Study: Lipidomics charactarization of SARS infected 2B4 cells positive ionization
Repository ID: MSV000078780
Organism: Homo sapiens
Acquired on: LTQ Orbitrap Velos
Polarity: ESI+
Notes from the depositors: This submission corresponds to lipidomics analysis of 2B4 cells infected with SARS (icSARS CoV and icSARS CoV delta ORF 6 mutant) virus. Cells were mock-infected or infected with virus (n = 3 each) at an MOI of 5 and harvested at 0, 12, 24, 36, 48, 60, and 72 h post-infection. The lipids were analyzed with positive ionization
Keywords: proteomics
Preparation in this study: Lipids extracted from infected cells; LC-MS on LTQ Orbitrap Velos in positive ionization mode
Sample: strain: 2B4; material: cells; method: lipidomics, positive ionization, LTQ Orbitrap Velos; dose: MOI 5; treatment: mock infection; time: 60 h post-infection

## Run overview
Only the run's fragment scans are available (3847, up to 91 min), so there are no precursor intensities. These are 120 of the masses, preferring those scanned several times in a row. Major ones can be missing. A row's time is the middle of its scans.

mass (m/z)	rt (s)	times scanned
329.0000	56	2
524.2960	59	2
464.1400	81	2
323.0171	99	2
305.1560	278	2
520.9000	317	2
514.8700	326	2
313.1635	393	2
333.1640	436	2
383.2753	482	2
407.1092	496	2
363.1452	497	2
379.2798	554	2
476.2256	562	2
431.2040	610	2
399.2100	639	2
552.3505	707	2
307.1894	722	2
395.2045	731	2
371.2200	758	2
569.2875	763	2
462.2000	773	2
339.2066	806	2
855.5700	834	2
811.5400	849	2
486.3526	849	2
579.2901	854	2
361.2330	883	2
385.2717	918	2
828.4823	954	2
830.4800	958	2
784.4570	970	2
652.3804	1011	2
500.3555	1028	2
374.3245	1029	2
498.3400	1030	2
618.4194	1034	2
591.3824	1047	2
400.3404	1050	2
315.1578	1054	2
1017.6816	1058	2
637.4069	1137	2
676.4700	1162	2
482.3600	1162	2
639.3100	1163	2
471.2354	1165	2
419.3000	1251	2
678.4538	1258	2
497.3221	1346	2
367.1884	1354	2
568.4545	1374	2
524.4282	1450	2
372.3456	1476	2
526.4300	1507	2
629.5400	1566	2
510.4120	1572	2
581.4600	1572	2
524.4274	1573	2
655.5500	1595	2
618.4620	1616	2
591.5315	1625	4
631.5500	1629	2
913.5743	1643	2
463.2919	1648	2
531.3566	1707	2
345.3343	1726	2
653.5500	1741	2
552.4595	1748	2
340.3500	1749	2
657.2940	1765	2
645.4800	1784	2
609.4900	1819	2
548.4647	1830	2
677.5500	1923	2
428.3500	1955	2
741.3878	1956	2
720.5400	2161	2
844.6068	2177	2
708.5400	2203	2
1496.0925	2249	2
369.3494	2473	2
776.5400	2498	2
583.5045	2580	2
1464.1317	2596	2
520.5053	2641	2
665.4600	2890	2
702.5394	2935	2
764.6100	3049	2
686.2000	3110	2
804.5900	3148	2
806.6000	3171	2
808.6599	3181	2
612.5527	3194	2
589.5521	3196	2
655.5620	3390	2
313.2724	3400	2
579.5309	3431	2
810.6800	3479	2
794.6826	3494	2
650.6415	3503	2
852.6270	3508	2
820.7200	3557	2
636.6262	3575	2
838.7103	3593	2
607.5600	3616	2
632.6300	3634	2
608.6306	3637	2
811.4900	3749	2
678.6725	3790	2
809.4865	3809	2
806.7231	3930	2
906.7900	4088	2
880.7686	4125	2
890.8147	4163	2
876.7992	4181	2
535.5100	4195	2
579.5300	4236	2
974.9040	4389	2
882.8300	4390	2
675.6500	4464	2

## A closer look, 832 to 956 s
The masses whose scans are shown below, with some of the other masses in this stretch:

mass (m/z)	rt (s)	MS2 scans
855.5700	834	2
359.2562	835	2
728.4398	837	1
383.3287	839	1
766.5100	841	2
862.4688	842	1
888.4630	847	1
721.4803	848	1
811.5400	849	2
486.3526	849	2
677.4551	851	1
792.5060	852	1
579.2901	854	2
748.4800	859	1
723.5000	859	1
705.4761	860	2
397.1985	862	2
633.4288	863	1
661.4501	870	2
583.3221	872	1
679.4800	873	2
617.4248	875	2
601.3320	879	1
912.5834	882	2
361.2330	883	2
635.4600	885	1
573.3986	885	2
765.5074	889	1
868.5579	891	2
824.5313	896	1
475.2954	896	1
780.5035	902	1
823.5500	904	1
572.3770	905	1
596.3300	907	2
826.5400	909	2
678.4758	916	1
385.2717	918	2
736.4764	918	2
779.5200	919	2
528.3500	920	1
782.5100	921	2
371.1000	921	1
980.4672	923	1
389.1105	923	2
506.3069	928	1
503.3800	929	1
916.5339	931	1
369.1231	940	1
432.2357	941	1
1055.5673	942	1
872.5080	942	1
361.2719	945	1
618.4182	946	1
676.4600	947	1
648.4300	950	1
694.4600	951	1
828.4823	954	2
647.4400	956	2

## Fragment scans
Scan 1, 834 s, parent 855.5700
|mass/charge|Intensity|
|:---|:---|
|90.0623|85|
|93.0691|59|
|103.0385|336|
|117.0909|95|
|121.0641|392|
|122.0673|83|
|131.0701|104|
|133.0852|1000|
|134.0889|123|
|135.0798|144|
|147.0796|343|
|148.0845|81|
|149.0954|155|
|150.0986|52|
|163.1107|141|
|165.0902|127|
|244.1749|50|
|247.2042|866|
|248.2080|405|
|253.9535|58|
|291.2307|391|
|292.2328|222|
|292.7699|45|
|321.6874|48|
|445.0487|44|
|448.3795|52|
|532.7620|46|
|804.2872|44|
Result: Small ions: 149.0954 C10H13O+, 135.0798 C9H11O+, 133.0852 C6H13O3+, 131.0701 C6H11O3+, 117.0909 C6H13O2+, 103.0385 C4H7O3+, 93.0691 C7H9+. Possible markers: 133.0852 (polyethylene glycol unit).

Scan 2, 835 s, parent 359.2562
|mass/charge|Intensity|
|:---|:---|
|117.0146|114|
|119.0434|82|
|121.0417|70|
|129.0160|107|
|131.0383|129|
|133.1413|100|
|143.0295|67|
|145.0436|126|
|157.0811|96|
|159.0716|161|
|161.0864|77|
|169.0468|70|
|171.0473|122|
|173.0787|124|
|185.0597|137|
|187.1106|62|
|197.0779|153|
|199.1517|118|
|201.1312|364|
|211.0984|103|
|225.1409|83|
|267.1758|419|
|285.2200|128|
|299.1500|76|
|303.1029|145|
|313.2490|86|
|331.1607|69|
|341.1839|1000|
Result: Tentative composition C23H35O3+. Some main peaks are unassigned, so the spectrum may be mixed.

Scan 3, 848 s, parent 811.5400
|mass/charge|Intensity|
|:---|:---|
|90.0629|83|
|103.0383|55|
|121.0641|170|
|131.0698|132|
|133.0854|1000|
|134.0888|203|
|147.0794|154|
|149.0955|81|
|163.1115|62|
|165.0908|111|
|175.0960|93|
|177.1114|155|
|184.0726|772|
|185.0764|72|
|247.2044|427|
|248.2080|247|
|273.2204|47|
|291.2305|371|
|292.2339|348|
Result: Small ions: 165.0908 C10H13O2+, 163.1115 C11H15O+, 149.0955 C10H13O+, 133.0854 C6H13O3+, 131.0698 C6H11O3+, 103.0383 C4H7O3+. Possible markers: 133.0854 (polyethylene glycol unit).

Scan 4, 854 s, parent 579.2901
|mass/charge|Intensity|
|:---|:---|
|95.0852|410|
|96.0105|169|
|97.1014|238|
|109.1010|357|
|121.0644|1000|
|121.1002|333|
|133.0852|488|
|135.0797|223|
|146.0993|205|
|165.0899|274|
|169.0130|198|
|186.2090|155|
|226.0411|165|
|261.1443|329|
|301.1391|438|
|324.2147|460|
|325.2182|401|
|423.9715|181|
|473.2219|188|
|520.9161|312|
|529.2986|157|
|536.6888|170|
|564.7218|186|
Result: Tentative composition C32H44NaO8+.
Annotated peaks:
  95.0852 = C7H11+
  97.1014 = C7H13+
  109.1010 = C8H13+
  121.0644 = C8H9O+
  121.1002 = C9H13+
  135.0797 = C9H11O+
  165.0899 = C10H13O2+
  169.0130 = C7H5O5+
  261.1443 = C14H22NaO3+
  301.1391 = C16H22NaO4+

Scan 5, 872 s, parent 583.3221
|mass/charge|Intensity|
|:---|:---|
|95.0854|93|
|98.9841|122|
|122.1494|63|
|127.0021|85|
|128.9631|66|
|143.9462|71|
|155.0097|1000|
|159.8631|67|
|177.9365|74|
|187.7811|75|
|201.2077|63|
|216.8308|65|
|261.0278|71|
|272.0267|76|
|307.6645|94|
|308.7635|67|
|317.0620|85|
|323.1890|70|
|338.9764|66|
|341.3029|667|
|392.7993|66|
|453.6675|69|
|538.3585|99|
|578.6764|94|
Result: Probably LPI 18:0, C27H53O12P, as [M+H-H2O]+. A better scan would help confirm this.
Annotated peaks:
  95.0854 = C7H11+
  98.9841 = H4O4P+
  127.0021 = C5H3O4+
  155.0097 = C3H8O5P+
  317.0620 = C9H18O10P+
  341.3029 = C21H41O3+

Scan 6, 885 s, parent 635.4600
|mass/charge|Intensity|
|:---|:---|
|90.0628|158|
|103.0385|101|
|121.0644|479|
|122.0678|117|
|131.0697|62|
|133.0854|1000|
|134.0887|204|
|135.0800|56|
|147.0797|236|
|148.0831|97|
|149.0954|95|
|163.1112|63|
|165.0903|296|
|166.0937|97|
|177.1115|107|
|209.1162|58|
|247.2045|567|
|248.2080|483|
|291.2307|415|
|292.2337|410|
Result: Ranked ion formulas (unconfirmed): C36H63N2O7+ 0.36. Small ions: 163.1112 C11H15O+, 149.0954 C10H13O+, 135.0800 C9H11O+, 133.0854 C6H13O3+, 131.0697 C6H11O3+, 121.0644 C8H9O+, 103.0385 C4H7O3+. Possible markers: 133.0854 (polyethylene glycol unit).

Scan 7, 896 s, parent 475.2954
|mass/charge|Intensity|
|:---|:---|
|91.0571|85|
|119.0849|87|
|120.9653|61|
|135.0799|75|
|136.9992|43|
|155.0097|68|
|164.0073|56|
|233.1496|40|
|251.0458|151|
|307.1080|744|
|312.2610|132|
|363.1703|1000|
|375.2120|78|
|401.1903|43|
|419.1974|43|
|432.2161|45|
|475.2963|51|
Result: Ion C28H44O4P+, likely [M+H]+ of C28H43O4P; structure open.
Annotated peaks:
  119.0849 = C9H11+
  135.0799 = C9H11O+
  136.9992 = C3H6O4P+
  251.0458 = C12H12O4P+
  307.1080 = C16H20O4P+
  363.1703 = C20H28O4P+
  475.2963 = C28H44O4P+ precursor
Possible structures for C28H43O4P [M+H]+ (probability):
  bis(2,4-ditert-butylphenyl) hydrogen phosphate, CC(C)(C)c1ccc(OP(=O)(O)Oc2ccc(C(C)(C)C)cc2C(C)(C)C)c(C(C)(C)C)c1 0.26
  CC(C)(C)CC(C)(C)c1ccc(OP(=O)(O)Oc2ccc(C(C)(C)CC(C)(C)C)cc2)cc1 0.16
  bis(4-tert-butylphenyl) 2-ethylhexyl phosphate, CCCCC(CC)COP(=O)(Oc1ccc(C(C)(C)C)cc1)Oc1ccc(C(C)(C)C)cc1 0.04
  something else 0.54

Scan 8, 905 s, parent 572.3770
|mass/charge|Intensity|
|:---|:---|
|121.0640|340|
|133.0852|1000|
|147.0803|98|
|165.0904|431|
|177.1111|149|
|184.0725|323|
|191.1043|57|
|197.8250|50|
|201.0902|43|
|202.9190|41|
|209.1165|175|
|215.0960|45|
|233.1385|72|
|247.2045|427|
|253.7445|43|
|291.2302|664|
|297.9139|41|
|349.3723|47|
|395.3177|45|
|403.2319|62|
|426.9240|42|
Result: Ranked ion formulas (unconfirmed): C30H54NO9+ 0.59. If C30H54NO9+: peaks explained: 403.2319 C20H35O8+, 291.2302 C19H31O2+, 247.2045 C17H27O+, 209.1165 C12H17O3+, 201.0902 C13H13O2+, 177.1111 C8H17O4+, 165.0904 C10H13O2+, 147.0803 C10H11O+, 133.0852 C6H13O3+, 121.0640 C8H9O+.

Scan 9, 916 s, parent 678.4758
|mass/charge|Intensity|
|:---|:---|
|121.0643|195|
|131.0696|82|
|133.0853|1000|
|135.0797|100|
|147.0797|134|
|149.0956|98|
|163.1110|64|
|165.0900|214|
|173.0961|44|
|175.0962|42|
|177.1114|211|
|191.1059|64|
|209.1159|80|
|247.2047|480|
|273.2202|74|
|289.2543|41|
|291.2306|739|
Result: [M+NH4]+ of C35H64O11; a weak lead is CCCCCCCCCc1ccc(OCCOCCOCCOCCOCCOCCOCCOCCOCCOCCO)cc1 or something close to it. Class: Phenol ethers.
Annotated peaks:
  121.0643 = C8H9O+
  131.0696 = C6H11O3+
  133.0853 = C6H13O3+
  135.0797 = C9H11O+
  147.0797 = C10H11O+
  149.0956 = C10H13O+
  163.1110 = C11H15O+
  165.0900 = C10H13O2+
  173.0961 = C12H13O+
  175.0962 = C8H15O4+
  177.1114 = C8H17O4+
  191.1059 = C12H15O2+
  209.1159 = C12H17O3+
  247.2047 = C17H27O+
  273.2202 = C19H29O+
  291.2306 = C19H31O2+
Possible structures for C35H64O11 [M+NH4]+ (probability):
  CCCCCCCCCc1ccc(OCCOCCOCCOCCOCCOCCOCCOCCOCCOCCO)cc1 0.34
  CC(C)CC(C)CC(C)c1ccc(OCCOCCOCCOCCOCCOCCOCCOCCOCCOCCO)cc1 0.06
  CCC(C)CCC(CC)c1ccc(OCCOCCOCCOCCOCCOCCOCCOCCOCCOCCO)cc1 0.06
  CCCCCCC(C)(C)c1ccc(OCCOCCOCCOCCOCCOCCOCCOCCOCCOCCO)cc1 0.04
  CC(C)CCCCCCc1ccc(OCCOCCOCCOCCOCCOCCOCCOCCOCCOCCO)cc1 0.03
  something else 0.47

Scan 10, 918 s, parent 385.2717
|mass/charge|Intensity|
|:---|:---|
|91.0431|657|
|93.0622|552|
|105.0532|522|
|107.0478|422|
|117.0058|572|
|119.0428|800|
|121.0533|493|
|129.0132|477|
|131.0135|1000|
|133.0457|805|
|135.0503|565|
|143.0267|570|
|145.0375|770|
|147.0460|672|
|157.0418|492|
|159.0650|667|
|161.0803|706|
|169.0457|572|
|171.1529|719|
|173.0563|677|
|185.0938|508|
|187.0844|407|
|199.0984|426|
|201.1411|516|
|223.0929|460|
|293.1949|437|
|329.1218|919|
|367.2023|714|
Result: Tentative composition C25H37O3+. A better scan would help confirm this. Some main peaks are unassigned, so the spectrum may be mixed.

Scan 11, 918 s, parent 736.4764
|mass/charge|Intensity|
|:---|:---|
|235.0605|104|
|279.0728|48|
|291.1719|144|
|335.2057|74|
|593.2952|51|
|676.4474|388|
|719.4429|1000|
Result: Tentative composition C37H70NO13+. A better scan would help confirm this.

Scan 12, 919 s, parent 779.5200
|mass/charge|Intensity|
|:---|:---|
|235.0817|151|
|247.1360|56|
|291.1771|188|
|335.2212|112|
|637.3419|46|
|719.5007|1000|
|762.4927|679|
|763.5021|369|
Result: Precursor loses NH3 to 762.4927, C2H4O2 to 719.5007.

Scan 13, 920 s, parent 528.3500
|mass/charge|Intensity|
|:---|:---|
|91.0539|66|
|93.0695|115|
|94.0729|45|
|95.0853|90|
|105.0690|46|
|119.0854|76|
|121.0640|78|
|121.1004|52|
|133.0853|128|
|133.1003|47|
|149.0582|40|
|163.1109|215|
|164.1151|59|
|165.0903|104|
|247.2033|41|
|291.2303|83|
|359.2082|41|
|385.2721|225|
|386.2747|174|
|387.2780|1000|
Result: Small ions: 133.0853 C6H13O3+, 121.1004 C9H13+, 119.0854 C9H11+, 95.0853 C7H11+, 93.0695 C7H9+, 91.0539 C7H7+.

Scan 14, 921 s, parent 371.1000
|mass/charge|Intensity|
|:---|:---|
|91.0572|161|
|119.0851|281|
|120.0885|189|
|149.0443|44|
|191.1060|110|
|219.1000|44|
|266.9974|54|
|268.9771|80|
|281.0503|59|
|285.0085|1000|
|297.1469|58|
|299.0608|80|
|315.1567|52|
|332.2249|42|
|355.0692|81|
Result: Reads as siloxane background ion. A better scan would help confirm this.

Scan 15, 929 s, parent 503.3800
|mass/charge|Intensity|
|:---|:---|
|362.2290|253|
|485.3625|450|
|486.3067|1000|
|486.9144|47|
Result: Tentative composition C30H51N2O4+. A better scan would help confirm this. Some main peaks are unassigned, so the spectrum may be mixed.

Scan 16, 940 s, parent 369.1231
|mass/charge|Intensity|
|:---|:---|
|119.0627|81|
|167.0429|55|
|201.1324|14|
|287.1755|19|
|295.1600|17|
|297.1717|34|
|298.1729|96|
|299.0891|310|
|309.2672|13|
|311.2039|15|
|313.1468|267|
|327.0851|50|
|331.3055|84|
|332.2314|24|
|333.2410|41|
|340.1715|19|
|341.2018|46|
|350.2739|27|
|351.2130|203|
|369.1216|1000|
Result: Tentative composition C21H22O4P+. A better scan would help confirm this.

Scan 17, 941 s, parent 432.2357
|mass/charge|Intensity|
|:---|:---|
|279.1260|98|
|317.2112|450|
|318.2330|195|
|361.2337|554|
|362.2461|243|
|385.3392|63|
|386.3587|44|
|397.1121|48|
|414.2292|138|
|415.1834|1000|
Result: Tentative composition C24H34NO6+. A better scan would help confirm this. Some main peaks are unassigned, so the spectrum may be mixed.

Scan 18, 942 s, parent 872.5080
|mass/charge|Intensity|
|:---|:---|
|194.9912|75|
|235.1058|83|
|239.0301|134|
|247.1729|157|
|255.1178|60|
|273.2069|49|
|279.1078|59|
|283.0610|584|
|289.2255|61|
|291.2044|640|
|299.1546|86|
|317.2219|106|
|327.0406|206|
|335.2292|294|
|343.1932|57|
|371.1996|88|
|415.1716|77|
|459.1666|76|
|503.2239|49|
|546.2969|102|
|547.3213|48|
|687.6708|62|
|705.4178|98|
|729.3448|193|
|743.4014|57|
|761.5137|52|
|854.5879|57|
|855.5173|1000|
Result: Tentative composition C48H74NO13+. A better scan would help confirm this.

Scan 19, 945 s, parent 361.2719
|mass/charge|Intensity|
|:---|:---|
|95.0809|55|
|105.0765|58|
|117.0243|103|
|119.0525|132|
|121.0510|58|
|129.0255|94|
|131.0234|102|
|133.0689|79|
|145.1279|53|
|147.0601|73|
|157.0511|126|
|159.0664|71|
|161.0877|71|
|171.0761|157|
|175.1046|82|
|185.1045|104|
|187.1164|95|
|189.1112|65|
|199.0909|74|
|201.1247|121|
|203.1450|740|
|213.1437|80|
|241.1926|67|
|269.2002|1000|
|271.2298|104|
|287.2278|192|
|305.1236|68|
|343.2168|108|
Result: Tentative composition C23H37O3+. Some main peaks are unassigned, so the spectrum may be mixed.

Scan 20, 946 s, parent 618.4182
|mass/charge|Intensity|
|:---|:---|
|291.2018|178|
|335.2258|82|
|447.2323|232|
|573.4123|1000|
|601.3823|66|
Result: Ion formula C32H60NO10+; adduct and structure open. A better scan would help confirm this. Some main peaks are unassigned, so the spectrum may be mixed.

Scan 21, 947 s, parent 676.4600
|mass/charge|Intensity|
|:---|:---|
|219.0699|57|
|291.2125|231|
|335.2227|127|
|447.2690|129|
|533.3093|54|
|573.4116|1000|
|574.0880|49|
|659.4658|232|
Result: Ion formula C35H66NO11+; adduct and structure open. A better scan would help confirm this.

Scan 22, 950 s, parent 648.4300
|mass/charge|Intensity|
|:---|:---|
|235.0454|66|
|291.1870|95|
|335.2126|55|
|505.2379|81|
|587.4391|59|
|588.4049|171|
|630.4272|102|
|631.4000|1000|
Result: Ion C33H62NO11+, likely [M+NH4]+ of C33H58O11; structure open. A better scan would help confirm this.
Annotated peaks:
  631.4000 = C33H59O11+ loss of NH3
Possible structures for C33H58O11 [M+NH4]+ (probability):
  CCCCCCCCCc1ccc(OCCOCCOCCOCCOCCOCCOCCOCCOCC(=O)O)cc1 (in silico) 0.17
  CCC(C)CCC(CC)c1ccc(OCCOCCOCCOCCOCCOCCOCCOCCOCC(=O)O)cc1 0.04
  something else 0.79

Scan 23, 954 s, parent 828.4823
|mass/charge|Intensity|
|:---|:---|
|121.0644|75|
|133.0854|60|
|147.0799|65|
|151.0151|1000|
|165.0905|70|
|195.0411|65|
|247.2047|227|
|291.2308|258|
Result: Small ions: 133.0854 C6H13O3+, 121.0644 C8H9O+.

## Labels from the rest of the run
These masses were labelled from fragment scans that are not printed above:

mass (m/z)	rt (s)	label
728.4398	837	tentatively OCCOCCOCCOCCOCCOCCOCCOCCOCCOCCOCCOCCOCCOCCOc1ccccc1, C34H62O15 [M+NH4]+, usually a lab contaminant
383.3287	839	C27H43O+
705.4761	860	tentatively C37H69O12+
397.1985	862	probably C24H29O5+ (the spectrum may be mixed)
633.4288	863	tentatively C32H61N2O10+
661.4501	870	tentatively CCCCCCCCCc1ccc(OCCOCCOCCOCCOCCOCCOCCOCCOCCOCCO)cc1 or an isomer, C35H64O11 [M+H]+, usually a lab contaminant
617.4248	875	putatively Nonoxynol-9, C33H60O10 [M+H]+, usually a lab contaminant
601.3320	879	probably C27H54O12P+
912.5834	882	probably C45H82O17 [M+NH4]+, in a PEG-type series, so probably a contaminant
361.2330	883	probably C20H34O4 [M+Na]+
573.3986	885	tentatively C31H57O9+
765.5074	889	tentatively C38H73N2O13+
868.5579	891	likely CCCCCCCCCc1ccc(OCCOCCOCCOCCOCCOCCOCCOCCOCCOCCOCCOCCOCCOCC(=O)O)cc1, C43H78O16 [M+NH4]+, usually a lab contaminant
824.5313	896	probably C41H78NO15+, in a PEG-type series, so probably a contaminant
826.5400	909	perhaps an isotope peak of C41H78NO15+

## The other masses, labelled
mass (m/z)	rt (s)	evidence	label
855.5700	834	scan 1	no label
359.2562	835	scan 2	tentatively C23H35O3+ (the spectrum may be mixed)
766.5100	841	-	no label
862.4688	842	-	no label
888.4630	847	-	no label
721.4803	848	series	probably an ethoxylated polymer, in a series 44.026 Da apart in neutral mass
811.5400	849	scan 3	no label
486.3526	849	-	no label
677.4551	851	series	probably an ethoxylated polymer, in a series 44.026 Da apart in neutral mass
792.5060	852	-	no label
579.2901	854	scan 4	tentatively C32H44NaO8+
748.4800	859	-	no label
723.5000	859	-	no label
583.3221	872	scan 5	likely LPI 18:0, C27H53O12P [M+H-H2O]+
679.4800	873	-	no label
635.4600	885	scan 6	no label
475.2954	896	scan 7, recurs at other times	probably C28H43O4P [M+H]+ (perhaps background, or a peak's tail)
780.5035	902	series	probably an ethoxylated polymer, in a series 44.026 Da apart in neutral mass
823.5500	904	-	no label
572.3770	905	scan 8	no label
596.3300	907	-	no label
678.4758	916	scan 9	tentatively CCCCCCCCCc1ccc(OCCOCCOCCOCCOCCOCCOCCOCCOCCOCCO)cc1 or an isomer, C35H64O11 [M+NH4]+, usually a lab contaminant
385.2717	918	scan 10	tentatively C25H37O3+ (the spectrum may be mixed)
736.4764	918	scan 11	tentatively C37H70NO13+, in a PEG-type series, so probably a contaminant
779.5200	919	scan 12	no label
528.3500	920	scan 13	no label
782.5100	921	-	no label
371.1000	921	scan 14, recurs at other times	probably a siloxane background ion (perhaps background, or a peak's tail)
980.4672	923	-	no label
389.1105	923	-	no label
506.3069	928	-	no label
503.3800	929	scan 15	tentatively C30H51N2O4+ (the spectrum may be mixed)
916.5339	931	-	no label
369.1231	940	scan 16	tentatively C21H22O4P+
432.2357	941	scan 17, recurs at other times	tentatively C24H34NO6+ (the spectrum may be mixed) (perhaps background, or a peak's tail)
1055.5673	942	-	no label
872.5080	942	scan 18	tentatively C48H74NO13+
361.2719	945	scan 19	tentatively C23H37O3+ (the spectrum may be mixed)
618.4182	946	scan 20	probably C32H60NO10+ (the spectrum may be mixed)
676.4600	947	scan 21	probably C35H66NO11+
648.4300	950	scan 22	probably C33H58O11 [M+NH4]+
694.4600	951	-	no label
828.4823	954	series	probably an ethoxylated polymer, in a series 44.026 Da apart in neutral mass
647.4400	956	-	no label